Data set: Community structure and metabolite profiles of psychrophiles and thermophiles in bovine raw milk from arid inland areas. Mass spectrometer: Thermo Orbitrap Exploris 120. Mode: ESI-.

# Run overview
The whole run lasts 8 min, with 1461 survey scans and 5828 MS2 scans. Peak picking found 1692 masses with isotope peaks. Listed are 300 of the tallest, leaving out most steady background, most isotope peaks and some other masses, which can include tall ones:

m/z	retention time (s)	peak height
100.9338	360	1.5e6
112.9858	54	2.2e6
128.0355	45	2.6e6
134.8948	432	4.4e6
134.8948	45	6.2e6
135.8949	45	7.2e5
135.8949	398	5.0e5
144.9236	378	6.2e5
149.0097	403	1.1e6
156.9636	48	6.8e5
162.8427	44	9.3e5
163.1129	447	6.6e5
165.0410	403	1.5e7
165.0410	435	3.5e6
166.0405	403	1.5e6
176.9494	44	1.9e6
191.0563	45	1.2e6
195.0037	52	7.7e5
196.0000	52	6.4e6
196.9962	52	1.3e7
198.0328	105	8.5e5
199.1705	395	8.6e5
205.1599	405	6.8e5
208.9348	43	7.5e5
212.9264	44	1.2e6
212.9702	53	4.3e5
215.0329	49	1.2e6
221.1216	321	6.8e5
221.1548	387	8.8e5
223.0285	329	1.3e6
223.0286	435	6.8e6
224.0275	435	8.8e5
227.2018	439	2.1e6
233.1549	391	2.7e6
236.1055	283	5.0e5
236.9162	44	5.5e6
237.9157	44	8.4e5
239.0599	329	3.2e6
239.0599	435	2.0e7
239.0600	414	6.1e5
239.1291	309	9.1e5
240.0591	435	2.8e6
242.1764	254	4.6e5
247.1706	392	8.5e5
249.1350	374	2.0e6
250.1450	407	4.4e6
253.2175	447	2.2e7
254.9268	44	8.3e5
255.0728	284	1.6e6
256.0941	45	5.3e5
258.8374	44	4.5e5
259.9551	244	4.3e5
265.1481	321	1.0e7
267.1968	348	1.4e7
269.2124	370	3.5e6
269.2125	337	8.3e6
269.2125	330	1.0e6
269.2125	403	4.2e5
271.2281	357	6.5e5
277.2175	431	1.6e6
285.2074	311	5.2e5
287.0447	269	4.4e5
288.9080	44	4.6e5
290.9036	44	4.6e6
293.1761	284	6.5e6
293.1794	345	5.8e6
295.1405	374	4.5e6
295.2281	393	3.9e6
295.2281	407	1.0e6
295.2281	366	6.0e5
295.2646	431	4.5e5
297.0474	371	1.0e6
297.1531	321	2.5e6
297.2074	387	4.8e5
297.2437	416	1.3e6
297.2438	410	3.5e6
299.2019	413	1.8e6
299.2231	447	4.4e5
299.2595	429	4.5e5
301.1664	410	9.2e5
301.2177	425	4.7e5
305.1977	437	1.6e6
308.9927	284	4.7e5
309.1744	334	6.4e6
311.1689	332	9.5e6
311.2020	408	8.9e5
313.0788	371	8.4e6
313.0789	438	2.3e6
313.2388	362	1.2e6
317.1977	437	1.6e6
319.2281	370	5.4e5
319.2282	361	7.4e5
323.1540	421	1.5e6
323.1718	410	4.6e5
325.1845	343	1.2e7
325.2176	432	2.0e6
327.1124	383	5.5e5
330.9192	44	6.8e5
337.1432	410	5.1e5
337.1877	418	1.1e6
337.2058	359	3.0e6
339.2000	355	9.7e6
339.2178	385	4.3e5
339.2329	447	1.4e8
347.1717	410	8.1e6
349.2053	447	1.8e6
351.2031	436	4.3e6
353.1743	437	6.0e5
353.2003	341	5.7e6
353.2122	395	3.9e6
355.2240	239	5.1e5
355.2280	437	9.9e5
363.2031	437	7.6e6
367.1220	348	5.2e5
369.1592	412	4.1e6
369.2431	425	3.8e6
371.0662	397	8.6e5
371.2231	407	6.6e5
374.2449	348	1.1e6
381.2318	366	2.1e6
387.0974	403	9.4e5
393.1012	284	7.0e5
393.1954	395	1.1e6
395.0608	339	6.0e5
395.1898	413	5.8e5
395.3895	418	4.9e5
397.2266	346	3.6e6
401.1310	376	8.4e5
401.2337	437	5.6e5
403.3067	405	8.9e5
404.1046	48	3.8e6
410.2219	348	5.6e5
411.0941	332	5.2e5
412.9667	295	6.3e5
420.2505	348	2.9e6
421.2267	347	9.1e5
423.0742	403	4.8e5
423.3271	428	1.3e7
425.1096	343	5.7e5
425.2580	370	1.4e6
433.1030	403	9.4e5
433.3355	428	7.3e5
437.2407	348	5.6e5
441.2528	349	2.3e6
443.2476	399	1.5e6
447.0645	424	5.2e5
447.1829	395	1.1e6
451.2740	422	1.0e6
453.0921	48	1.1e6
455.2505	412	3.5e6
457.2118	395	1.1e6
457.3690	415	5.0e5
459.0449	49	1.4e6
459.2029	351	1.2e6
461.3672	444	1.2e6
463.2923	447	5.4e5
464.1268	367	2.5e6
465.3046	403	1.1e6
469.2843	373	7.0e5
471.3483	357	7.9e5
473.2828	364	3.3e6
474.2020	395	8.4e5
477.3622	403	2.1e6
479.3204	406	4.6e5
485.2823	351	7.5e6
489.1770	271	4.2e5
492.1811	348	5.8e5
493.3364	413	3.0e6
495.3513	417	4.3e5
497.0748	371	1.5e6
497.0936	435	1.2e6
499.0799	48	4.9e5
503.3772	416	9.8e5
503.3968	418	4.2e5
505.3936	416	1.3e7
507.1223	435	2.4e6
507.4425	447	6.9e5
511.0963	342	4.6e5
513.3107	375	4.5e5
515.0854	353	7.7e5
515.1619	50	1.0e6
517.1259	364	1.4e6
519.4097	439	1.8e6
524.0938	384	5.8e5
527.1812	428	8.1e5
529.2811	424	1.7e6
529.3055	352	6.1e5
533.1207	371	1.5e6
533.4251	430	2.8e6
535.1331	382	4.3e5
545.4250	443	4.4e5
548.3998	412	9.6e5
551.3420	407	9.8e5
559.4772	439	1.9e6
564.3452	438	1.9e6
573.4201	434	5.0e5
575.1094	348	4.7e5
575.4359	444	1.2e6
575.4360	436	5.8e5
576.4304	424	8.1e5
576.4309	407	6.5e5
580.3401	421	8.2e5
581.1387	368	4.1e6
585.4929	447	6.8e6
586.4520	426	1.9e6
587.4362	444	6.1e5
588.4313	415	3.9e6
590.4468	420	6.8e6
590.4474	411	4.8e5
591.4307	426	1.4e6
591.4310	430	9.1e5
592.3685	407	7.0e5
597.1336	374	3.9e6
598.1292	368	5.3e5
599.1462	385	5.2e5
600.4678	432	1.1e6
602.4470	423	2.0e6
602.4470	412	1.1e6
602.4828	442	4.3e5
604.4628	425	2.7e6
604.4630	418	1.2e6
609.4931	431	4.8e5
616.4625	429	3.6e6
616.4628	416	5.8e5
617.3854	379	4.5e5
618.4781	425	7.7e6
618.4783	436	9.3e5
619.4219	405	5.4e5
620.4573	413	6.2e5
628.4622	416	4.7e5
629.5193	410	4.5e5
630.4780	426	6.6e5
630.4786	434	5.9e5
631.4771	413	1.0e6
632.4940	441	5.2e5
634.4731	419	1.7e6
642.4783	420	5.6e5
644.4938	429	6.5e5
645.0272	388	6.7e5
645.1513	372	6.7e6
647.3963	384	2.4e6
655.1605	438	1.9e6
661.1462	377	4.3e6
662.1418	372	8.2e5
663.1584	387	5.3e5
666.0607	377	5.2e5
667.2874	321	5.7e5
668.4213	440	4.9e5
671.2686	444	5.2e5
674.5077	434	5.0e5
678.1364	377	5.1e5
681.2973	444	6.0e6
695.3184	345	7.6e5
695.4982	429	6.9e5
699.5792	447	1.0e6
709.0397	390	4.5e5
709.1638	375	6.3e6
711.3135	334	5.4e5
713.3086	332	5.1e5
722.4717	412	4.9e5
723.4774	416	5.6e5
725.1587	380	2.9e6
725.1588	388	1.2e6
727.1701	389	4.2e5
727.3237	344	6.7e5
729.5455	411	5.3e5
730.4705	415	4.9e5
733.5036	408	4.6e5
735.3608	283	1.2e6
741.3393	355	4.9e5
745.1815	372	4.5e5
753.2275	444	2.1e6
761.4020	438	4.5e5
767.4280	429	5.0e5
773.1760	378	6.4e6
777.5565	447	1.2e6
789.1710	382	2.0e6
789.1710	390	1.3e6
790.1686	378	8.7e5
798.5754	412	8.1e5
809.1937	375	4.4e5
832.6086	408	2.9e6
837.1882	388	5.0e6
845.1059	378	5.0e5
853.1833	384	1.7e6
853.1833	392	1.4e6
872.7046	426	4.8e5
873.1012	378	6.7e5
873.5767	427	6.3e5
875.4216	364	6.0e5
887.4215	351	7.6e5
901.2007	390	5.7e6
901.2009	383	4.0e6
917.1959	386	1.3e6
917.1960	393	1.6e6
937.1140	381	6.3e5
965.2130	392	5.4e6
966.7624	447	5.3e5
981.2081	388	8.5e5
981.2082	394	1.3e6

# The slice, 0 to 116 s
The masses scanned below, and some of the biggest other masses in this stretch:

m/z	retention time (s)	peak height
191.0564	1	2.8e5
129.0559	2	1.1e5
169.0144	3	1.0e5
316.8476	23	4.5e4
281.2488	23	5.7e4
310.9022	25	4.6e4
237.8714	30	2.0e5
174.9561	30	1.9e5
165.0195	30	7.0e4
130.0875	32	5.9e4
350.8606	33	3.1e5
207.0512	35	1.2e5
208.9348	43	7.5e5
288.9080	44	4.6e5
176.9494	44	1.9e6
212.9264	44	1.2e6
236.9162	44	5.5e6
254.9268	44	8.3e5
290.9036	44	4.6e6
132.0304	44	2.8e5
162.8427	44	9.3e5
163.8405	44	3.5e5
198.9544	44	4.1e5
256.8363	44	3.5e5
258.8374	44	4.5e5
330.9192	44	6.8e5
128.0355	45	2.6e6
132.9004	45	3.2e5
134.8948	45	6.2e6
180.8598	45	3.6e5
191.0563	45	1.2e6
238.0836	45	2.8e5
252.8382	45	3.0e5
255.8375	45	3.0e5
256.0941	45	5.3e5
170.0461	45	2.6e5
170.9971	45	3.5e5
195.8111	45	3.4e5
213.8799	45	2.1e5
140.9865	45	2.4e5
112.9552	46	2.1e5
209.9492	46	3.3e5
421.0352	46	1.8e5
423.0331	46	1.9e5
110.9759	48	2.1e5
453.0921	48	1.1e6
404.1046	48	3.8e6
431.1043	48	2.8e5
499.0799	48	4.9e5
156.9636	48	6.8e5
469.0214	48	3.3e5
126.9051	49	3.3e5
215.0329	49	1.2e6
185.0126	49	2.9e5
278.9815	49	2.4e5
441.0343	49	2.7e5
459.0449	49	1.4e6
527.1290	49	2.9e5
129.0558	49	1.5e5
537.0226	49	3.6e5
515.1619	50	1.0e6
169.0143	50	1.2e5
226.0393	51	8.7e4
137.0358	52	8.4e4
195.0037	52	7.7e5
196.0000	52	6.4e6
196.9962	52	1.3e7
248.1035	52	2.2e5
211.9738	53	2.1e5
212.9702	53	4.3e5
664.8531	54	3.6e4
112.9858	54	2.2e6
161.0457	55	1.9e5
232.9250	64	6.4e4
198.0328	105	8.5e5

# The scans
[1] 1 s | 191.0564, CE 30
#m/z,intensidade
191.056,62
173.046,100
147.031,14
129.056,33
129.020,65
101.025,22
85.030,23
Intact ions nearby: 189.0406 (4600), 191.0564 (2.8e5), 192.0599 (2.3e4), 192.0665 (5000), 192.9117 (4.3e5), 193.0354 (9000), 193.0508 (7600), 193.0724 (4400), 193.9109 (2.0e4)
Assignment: The ion is C7H11O6-. Estimated probability 1.00.
Peaks: m/z 191.056 C7H11O6- (precursor); m/z 173.046 C7H9O5-; m/z 147.031 C5H7O5-; m/z 129.056 C6H9O3-; m/z 129.020 C5H5O4-; m/z 101.025 C4H5O3-; m/z 85.030 C4H5O2-

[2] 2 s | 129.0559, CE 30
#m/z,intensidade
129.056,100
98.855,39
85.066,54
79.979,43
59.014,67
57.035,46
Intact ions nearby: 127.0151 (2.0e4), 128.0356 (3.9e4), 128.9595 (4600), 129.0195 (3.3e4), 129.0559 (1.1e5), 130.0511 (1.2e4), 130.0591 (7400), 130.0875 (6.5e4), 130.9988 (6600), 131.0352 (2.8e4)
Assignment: The ion is C6H9O3-. Estimated probability 1.00.
Peaks: m/z 129.056 C6H9O3- (precursor); m/z 85.066 C5H9O-; m/z 59.014 C2H3O2-; m/z 57.035 C3H5O-

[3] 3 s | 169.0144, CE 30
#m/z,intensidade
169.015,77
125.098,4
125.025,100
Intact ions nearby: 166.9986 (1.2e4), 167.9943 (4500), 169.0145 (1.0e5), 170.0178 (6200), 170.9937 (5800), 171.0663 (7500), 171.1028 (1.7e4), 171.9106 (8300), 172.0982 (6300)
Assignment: C7H5O5-; most likely C7H6O5 as [M-H]-. No structure assigned. Estimated probability 0.89.
Peaks: m/z 169.015 C7H5O5- (precursor); m/z 125.025 C6H5O3-
Ranked candidates for C7H6O5 [M-H]-: Gallic acid, O=C(O)c1cc(O)c(O)c(O)c1: 8%; Phloroglucinol carboxylic acid, O=C(O)c1c(O)cc(O)cc1O: 8%; 4-methyl-2,6-dioxo-3H-pyran-5-carboxylic acid, CC1=C(C(=O)O)C(=O)OC(=O)C1: 4%; not listed: 80%

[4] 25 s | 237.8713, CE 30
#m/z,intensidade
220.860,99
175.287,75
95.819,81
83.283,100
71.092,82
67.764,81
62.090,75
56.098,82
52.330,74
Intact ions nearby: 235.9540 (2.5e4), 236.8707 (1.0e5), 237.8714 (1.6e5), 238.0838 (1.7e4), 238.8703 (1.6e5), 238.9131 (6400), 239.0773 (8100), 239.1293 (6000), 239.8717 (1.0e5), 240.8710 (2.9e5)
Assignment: Likely inorganic or metal-containing ion. This scan alone may not settle the call. Estimated probability 0.78.

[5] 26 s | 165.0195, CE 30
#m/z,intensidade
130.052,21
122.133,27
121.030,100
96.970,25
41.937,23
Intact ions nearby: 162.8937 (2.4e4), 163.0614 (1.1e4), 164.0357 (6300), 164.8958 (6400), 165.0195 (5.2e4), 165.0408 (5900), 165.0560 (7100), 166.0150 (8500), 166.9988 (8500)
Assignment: C8H5O4-; most likely C8H6O4 as [M-H]-. No structure assigned. Estimated probability 0.98.
Peaks: m/z 121.030 C7H5O2-
Ranked candidates for C8H6O4 [M-H]-: Terephthalic acid, O=C(O)c1ccc(C(=O)O)cc1: 37%; not listed: 63%

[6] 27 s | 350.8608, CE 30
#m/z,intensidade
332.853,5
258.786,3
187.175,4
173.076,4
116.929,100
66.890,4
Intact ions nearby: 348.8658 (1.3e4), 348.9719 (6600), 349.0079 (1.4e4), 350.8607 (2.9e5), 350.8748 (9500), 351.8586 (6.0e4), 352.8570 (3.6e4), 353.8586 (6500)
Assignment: Likely inorganic or metal-containing ion. Estimated probability 0.65.

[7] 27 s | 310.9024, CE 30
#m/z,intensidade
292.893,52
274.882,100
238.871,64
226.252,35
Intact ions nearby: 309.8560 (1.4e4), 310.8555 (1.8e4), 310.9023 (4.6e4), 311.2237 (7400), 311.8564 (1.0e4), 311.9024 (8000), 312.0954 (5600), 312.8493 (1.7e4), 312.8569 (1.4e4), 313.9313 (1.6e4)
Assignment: Likely inorganic or metal-containing ion. Estimated probability 0.80.

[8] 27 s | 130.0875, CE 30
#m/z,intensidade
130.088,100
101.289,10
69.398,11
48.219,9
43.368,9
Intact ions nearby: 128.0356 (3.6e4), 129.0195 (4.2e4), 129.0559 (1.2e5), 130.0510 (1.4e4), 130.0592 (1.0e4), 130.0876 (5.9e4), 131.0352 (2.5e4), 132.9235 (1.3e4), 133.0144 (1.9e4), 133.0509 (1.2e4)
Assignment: The ion is C6H12NO2-. This scan alone may not settle the call.

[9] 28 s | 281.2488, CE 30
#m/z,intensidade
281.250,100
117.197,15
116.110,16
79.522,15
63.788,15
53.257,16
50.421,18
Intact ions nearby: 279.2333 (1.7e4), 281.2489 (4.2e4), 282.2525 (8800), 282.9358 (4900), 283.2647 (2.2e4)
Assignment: The ion is C18H33O2-. This scan alone may not settle the call.

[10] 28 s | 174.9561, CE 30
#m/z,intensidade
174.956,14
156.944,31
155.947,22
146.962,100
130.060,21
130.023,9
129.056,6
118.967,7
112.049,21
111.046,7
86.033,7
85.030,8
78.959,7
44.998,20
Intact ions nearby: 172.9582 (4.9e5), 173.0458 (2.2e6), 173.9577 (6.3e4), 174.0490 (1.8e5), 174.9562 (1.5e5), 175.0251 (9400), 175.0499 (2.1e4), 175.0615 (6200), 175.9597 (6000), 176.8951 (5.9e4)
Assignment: Likely inorganic or metal-containing ion. This scan alone may not settle the call. Estimated probability 0.78.

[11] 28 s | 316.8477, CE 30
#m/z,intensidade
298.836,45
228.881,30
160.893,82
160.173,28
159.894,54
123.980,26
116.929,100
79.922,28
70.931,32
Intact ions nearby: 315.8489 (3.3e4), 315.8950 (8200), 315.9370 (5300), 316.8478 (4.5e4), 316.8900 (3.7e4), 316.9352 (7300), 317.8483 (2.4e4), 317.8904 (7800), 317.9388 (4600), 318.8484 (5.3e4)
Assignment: Likely inorganic or metal-containing ion. Estimated probability 0.80.

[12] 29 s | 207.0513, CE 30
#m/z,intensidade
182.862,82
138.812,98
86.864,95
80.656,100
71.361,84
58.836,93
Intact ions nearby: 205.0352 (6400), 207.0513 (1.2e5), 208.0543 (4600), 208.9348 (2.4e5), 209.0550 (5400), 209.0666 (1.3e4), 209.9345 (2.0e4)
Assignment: The ion is C7H11O7-. This scan alone may not settle the call. Some main peaks are unassigned, so the spectrum may be mixed.

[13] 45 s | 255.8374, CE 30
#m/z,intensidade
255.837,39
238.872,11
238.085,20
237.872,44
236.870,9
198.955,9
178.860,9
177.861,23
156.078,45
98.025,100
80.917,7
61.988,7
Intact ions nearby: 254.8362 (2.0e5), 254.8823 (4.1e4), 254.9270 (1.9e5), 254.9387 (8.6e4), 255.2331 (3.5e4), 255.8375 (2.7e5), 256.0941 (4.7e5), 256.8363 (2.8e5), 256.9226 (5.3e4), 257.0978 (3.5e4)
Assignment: Formula: undetermined. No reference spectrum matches. The spectrum may be mixed.

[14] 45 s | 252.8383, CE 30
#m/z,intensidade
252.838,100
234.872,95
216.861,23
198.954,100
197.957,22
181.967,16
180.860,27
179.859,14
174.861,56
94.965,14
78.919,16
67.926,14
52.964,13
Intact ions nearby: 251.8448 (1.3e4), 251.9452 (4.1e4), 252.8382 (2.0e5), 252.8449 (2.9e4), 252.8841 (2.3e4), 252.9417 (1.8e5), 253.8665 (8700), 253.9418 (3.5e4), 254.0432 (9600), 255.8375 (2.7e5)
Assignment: Likely inorganic or metal-containing ion. Estimated probability 0.65. The spectrum may be mixed.

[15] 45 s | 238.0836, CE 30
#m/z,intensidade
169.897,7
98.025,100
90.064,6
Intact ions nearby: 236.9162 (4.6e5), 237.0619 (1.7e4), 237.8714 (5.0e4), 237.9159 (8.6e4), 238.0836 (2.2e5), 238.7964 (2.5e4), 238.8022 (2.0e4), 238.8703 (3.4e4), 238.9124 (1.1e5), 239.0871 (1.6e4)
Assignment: C10H12N3O4-; most likely C10H13N3O4 as [M-H]-. No structure assigned. Estimated probability 0.75. The spectrum may be mixed.
Peaks: m/z 98.025 C4H4NO2-

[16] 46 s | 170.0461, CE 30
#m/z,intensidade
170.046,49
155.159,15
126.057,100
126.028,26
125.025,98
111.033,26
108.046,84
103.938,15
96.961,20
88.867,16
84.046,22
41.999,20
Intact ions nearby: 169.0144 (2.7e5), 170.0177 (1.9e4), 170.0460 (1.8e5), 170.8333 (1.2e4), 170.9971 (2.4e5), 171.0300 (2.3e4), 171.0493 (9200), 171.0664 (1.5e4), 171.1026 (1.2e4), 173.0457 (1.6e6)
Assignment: The ion is C7H8NO4-. Estimated probability 0.96.
Peaks: m/z 170.046 C7H8NO4- (precursor); m/z 126.057 C6H8NO2-; m/z 125.025 C6H5O3-; m/z 111.033 C5H5NO2-•; m/z 108.046 C6H6NO-; m/z 84.046 C4H6NO-; m/z 41.999 CNO-

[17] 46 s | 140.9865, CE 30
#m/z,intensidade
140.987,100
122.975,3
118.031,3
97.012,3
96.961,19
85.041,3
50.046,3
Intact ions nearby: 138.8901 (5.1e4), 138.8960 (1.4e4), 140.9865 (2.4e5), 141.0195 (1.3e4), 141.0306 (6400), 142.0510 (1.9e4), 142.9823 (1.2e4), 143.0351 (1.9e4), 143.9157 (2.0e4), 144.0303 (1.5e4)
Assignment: C2H5O5S-; most likely C2H6O5S as [M-H]-. No structure assigned. Estimated probability 0.86.
Peaks: m/z 140.987 C2H5O5S- (precursor); m/z 122.975 C2H3O4S-; m/z 96.961 HO4S-
Ranked candidates for C2H6O5S [M-H]-: 2-hydroxyethyl hydrogen sulfate, O=S(=O)(O)OCCO: 20%; 1-hydroxyethyl hydrogen sulfate, CC(O)OS(=O)(=O)O: 5%; methoxymethyl hydrogen sulfate, COCOS(=O)(=O)O: 4%; not listed: 71%

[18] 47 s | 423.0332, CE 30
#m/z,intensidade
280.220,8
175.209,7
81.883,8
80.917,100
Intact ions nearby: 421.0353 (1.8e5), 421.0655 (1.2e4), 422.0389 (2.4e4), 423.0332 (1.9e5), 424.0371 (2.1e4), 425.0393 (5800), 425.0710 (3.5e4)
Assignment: Likely inorganic or metal-containing ion. Estimated probability 0.65.

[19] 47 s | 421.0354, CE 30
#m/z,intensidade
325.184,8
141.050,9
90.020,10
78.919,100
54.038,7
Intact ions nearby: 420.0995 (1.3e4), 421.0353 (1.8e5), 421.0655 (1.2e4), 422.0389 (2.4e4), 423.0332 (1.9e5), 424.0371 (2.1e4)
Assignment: Candidate ion formulas, none certain: C17H18BrN4O2S-, score 0.16. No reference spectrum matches.

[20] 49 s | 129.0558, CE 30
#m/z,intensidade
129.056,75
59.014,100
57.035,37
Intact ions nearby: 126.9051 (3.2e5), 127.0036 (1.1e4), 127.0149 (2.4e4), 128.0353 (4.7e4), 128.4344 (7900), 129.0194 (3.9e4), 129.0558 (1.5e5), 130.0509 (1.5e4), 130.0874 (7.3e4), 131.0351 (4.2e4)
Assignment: The ion is C6H9O3-. Estimated probability 0.98.
Peaks: m/z 129.056 C6H9O3- (precursor); m/z 59.014 C2H3O2-; m/z 57.035 C3H5O-

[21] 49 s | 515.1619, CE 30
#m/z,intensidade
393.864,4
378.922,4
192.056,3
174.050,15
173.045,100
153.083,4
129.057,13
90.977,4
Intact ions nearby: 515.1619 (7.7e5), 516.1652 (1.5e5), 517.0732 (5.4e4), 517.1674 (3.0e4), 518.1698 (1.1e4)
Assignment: Level 4: C22H22F2N8O5 | [M-H]-.
Peaks: m/z 173.045 C7H9O5-; m/z 153.083 C8H10FN2-; m/z 129.057 C6H9O3-

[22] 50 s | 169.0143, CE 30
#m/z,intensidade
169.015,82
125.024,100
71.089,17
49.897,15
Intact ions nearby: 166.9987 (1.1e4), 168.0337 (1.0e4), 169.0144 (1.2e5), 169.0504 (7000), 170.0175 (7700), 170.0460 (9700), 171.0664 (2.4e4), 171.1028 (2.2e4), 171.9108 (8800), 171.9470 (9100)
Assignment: C7H5O5-; most likely C7H6O5 as [M-H]-. No structure assigned. Estimated probability 0.91.
Peaks: m/z 169.015 C7H5O5- (precursor); m/z 125.024 C6H5O3-

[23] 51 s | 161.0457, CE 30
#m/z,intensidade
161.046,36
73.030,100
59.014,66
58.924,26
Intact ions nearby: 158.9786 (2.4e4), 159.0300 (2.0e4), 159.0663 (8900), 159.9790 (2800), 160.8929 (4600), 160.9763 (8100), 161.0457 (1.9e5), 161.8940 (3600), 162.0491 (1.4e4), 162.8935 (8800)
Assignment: The ion is C6H9O5-. Estimated probability 0.99.
Peaks: m/z 161.046 C6H9O5- (precursor); m/z 73.030 C3H5O2-; m/z 59.014 C2H3O2-

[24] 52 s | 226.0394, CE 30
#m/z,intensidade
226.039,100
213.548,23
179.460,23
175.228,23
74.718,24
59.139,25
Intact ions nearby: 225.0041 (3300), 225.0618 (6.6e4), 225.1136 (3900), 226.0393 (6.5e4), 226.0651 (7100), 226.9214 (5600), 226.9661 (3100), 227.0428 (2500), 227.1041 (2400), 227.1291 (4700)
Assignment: The ion is C6H12NO6S-. This scan alone may not settle the call. Some main peaks are unassigned, so the spectrum may be mixed.

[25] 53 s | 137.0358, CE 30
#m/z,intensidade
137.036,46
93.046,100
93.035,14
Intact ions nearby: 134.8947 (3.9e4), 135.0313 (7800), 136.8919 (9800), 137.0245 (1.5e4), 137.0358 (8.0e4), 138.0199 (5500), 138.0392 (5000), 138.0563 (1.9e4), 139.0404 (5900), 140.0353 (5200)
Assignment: C6H5N2O2-; most likely C6H6N2O2 as [M-H]-. No structure assigned. Estimated probability 0.96.
Peaks: m/z 137.036 C6H5N2O2- (precursor); m/z 93.046 C5H5N2-
Ranked candidates for C6H6N2O2 [M-H]-: Urocanic acid, O=C(O)C=Cc1cnc[nH]1: 17%; 1H-1,3-diazepine-7-carboxylic acid, O=C(O)C1=CC=CN=CN1: 4%; 2-aminonicotinic acid, Nc1ncccc1C(=O)O: 3%; not listed: 76%

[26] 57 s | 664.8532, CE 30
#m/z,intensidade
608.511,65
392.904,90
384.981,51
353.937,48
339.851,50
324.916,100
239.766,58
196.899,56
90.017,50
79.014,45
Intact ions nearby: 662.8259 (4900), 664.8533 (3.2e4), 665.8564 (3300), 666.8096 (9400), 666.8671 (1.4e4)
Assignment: Likely inorganic or metal-containing ion. Estimated probability 0.65.

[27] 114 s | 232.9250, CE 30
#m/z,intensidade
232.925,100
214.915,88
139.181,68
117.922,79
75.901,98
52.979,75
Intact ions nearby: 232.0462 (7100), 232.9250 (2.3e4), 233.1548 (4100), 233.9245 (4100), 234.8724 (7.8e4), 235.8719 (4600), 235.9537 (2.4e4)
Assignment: Likely inorganic or metal-containing ion. Estimated probability 0.65.

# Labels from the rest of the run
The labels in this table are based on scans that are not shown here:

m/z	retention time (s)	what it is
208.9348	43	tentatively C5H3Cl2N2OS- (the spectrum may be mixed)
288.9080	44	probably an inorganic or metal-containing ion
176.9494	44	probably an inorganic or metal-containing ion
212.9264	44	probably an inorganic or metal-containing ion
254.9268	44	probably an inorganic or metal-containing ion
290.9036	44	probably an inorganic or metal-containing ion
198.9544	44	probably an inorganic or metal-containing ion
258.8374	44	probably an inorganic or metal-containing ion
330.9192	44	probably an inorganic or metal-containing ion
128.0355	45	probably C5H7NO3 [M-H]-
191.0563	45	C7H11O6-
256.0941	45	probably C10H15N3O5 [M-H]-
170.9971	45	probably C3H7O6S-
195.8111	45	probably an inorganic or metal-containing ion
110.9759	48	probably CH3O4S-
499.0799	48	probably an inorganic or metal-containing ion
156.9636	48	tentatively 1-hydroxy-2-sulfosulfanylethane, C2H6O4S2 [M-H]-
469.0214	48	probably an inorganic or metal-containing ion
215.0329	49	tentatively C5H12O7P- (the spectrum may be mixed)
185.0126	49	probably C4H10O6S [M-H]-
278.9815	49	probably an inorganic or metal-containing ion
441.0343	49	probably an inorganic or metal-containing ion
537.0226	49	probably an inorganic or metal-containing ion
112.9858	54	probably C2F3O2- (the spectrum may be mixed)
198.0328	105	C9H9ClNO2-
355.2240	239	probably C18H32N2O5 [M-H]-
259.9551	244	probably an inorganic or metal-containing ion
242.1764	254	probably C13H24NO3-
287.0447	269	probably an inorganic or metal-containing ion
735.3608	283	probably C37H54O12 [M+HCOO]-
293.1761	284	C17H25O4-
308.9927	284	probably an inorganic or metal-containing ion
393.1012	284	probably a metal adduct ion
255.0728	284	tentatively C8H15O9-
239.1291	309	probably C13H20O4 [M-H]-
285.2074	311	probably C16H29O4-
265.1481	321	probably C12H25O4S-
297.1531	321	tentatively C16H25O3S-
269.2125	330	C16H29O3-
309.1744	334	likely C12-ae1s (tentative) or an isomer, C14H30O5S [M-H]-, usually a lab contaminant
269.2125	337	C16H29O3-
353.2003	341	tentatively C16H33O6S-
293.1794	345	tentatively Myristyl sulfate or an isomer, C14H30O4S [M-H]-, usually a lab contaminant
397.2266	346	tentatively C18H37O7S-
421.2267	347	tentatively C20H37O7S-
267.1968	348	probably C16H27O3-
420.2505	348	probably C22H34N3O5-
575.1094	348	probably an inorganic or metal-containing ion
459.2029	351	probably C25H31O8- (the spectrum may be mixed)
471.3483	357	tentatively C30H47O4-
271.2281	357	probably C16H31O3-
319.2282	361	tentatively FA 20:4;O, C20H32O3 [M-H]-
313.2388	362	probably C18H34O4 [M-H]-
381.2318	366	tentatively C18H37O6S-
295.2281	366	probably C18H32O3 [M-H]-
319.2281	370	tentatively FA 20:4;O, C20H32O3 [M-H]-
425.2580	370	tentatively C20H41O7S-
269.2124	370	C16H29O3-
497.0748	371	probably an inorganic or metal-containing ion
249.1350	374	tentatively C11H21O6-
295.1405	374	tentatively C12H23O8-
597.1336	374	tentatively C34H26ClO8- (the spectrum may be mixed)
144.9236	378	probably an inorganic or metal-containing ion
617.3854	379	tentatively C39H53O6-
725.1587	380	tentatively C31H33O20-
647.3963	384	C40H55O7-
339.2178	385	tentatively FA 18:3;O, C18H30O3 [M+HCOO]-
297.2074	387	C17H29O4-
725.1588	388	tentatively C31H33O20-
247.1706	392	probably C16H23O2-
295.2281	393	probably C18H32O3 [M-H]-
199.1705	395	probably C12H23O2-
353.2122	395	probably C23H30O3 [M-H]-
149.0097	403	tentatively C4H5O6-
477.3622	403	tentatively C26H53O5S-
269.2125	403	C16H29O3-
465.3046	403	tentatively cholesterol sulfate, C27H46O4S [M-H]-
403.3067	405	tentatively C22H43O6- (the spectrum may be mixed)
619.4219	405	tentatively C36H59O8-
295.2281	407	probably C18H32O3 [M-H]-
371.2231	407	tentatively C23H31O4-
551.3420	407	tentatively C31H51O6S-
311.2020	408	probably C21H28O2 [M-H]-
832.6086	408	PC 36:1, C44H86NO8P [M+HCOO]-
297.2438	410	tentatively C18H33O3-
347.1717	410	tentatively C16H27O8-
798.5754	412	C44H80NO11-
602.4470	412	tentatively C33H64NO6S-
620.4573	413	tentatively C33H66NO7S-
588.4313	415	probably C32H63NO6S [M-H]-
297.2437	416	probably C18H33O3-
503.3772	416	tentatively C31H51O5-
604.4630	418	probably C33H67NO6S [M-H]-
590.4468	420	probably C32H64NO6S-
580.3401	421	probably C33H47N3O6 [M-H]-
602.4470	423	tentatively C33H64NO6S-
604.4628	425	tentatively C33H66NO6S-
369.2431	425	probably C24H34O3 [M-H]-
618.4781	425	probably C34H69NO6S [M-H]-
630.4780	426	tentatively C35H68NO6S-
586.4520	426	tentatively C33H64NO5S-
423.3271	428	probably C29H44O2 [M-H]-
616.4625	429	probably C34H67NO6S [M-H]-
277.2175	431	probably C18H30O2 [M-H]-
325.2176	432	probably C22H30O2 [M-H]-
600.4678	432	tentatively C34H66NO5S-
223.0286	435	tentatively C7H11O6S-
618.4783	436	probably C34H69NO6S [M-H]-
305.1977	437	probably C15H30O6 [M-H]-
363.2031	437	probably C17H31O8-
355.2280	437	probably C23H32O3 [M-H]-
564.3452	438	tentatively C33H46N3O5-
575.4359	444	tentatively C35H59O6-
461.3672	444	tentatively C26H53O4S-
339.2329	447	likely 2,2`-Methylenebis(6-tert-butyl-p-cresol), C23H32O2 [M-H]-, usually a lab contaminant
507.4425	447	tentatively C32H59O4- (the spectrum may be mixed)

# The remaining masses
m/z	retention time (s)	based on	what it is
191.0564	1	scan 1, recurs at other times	C7H11O6- (perhaps background, or a peak's tail)
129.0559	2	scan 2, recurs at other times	C6H9O3- (perhaps background, or a peak's tail)
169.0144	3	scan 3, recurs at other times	probably C7H6O5 [M-H]- (perhaps background, or a peak's tail)
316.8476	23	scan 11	probably an inorganic or metal-containing ion
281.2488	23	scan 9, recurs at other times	probably C18H33O2- (perhaps background, or a peak's tail)
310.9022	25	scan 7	probably an inorganic or metal-containing ion
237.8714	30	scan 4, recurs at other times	probably an inorganic or metal-containing ion (perhaps background, or a peak's tail)
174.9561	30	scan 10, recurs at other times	probably an inorganic or metal-containing ion (perhaps background, or a peak's tail)
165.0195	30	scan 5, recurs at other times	probably C8H6O4 [M-H]- (perhaps background, or a peak's tail)
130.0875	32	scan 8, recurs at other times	probably C6H12NO2- (perhaps background, or a peak's tail)
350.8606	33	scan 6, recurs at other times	probably an inorganic or metal-containing ion (perhaps background, or a peak's tail)
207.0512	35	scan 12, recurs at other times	probably C7H11O7- (the spectrum may be mixed) (perhaps background, or a peak's tail)
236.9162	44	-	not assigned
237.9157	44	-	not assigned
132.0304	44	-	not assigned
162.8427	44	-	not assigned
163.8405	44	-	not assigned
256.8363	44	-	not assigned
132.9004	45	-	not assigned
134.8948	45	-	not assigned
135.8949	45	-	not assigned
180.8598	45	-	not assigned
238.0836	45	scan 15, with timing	probably [M-H-H2O]- of the molecule that gives 256.0941 (C10H15N3O5)
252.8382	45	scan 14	probably an inorganic or metal-containing ion
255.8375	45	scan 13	not assigned
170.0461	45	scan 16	C7H8NO4-
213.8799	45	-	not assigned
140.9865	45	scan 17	probably C2H6O5S [M-H]-
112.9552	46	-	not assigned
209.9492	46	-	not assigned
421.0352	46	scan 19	not assigned
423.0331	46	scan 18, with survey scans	probably an isotope peak of 421.0352
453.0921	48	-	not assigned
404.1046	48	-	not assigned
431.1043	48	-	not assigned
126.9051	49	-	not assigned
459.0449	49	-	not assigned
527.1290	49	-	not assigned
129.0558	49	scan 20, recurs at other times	C6H9O3- (perhaps background, or a peak's tail)
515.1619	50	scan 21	probably C22H22F2N8O5 [M-H]-
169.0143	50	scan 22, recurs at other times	probably C7H6O5 [M-H]- (perhaps background, or a peak's tail)
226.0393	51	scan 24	probably C6H12NO6S- (the spectrum may be mixed)
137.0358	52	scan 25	probably C6H6N2O2 [M-H]-
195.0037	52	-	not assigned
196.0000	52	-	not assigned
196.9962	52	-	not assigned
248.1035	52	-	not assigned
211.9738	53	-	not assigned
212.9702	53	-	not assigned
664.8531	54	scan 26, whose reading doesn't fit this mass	not assigned
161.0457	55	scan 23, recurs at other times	C6H9O5- (perhaps background, or a peak's tail)
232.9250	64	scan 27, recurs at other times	probably an inorganic or metal-containing ion (perhaps background, or a peak's tail)
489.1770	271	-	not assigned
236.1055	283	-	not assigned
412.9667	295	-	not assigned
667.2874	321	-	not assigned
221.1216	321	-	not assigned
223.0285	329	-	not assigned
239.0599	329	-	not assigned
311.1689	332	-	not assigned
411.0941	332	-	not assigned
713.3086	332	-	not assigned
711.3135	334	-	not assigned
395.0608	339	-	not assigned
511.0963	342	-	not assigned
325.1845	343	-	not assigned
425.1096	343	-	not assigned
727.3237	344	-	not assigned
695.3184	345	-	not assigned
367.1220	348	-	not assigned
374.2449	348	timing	probably [M-H]- of the molecule that gives 420.2505 (C21H33N3O3)
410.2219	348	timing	probably [M+Cl]- of the molecule that gives 420.2505 (C21H33N3O3)
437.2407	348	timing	probably [M+NO3]- of the molecule that gives 420.2505 (C21H33N3O3)
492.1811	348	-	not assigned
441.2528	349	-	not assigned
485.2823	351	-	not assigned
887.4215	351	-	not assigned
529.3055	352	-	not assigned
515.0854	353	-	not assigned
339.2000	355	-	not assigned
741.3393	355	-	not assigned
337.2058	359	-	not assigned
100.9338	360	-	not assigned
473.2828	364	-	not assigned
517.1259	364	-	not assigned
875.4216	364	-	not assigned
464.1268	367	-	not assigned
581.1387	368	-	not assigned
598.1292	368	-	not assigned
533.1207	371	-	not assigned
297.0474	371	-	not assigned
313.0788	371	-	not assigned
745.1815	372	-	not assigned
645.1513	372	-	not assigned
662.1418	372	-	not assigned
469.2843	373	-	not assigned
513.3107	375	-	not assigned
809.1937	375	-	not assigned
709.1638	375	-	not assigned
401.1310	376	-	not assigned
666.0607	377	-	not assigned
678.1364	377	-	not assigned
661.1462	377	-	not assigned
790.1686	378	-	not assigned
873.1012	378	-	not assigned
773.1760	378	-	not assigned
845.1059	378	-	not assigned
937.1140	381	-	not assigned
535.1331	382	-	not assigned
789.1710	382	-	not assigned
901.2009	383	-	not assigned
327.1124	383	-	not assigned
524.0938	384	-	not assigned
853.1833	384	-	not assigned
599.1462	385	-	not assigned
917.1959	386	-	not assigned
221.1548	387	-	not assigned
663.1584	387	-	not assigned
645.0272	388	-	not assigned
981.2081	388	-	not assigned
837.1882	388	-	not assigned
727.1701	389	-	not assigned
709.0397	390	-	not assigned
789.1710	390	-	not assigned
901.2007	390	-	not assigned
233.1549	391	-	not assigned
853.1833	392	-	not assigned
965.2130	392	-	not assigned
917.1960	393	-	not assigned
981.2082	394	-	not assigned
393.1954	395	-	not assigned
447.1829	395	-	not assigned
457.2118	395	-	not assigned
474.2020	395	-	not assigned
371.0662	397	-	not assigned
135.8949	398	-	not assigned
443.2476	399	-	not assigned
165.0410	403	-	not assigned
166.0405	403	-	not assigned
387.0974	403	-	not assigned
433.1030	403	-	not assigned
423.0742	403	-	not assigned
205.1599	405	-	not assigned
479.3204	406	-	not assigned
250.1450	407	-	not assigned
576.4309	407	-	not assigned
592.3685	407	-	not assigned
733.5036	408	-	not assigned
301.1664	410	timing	probably [M-H]- of the molecule that gives 347.1717 (tentatively C15H26O6)
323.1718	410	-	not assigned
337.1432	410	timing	probably [M+Cl]- of the molecule that gives 347.1717 (tentatively C15H26O6)
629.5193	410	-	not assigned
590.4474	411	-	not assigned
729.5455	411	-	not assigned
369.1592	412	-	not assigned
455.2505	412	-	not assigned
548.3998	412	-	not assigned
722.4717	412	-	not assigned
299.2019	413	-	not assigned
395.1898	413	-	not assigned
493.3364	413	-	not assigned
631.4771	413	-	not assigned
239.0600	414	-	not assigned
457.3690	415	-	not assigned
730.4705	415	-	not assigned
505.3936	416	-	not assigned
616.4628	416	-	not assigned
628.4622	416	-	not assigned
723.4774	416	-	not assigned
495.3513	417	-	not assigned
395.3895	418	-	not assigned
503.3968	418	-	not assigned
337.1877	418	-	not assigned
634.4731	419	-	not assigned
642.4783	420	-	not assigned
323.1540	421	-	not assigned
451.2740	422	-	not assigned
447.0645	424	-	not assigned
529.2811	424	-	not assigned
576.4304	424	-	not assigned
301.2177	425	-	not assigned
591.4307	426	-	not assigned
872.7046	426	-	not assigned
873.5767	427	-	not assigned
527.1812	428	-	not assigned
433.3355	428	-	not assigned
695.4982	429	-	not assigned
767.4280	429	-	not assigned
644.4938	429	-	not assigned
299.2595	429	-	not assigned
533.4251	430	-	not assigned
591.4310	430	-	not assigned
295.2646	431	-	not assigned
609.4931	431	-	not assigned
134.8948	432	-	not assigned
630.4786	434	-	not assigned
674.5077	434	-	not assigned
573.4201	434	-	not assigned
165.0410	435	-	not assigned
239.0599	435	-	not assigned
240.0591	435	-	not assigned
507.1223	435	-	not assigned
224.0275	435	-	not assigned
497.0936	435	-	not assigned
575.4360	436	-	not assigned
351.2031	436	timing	probably [M+HCOO]- of the molecule that gives 305.1977 (C15H30O6)
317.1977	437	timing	probably [M-H]- of the molecule that gives 363.2031 (C16H30O6)
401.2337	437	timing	probably [M+HCOO]- of the molecule that gives 355.2280 (C23H32O3)
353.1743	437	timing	probably [M+Cl]- of the molecule that gives 363.2031 (C16H30O6)
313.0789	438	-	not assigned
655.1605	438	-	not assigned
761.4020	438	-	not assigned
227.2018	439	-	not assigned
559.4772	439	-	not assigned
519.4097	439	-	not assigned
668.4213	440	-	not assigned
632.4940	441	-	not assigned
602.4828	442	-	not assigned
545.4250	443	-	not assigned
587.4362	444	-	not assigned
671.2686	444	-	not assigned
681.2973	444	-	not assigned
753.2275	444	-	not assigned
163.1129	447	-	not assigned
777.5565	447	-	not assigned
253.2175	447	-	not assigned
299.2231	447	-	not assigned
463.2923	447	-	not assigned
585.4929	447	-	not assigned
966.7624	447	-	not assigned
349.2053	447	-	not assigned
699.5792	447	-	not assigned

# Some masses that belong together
- At 45 s, 2 masses probably come from one molecule, C10H15N3O5: 256.0941 [M-H]- and 238.0836 [M-H-H2O]-.
- At 348 s, 4 masses probably come from one molecule, C21H33N3O3: 420.2505 [M+HCOO]-, 374.2449 [M-H]-, 410.2219 [M+Cl]- and 437.2407 [M+NO3]-.
- At 410 s, 3 masses probably come from one molecule, C15H26O6: 347.1717 [M+HCOO]-, 301.1664 [M-H]- and 337.1432 [M+Cl]-.
- At 437 s, 2 masses probably come from one molecule, C15H30O6: 305.1977 [M-H]- and 351.2031 [M+HCOO]-.
- At 437 s, 3 masses probably come from one molecule, C16H30O6: 363.2031 [M+HCOO]-, 317.1977 [M-H]- and 353.1743 [M+Cl]-.
- At 437 s, 2 masses probably come from one molecule, C23H32O3: 355.2280 [M-H]- and 401.2337 [M+HCOO]-.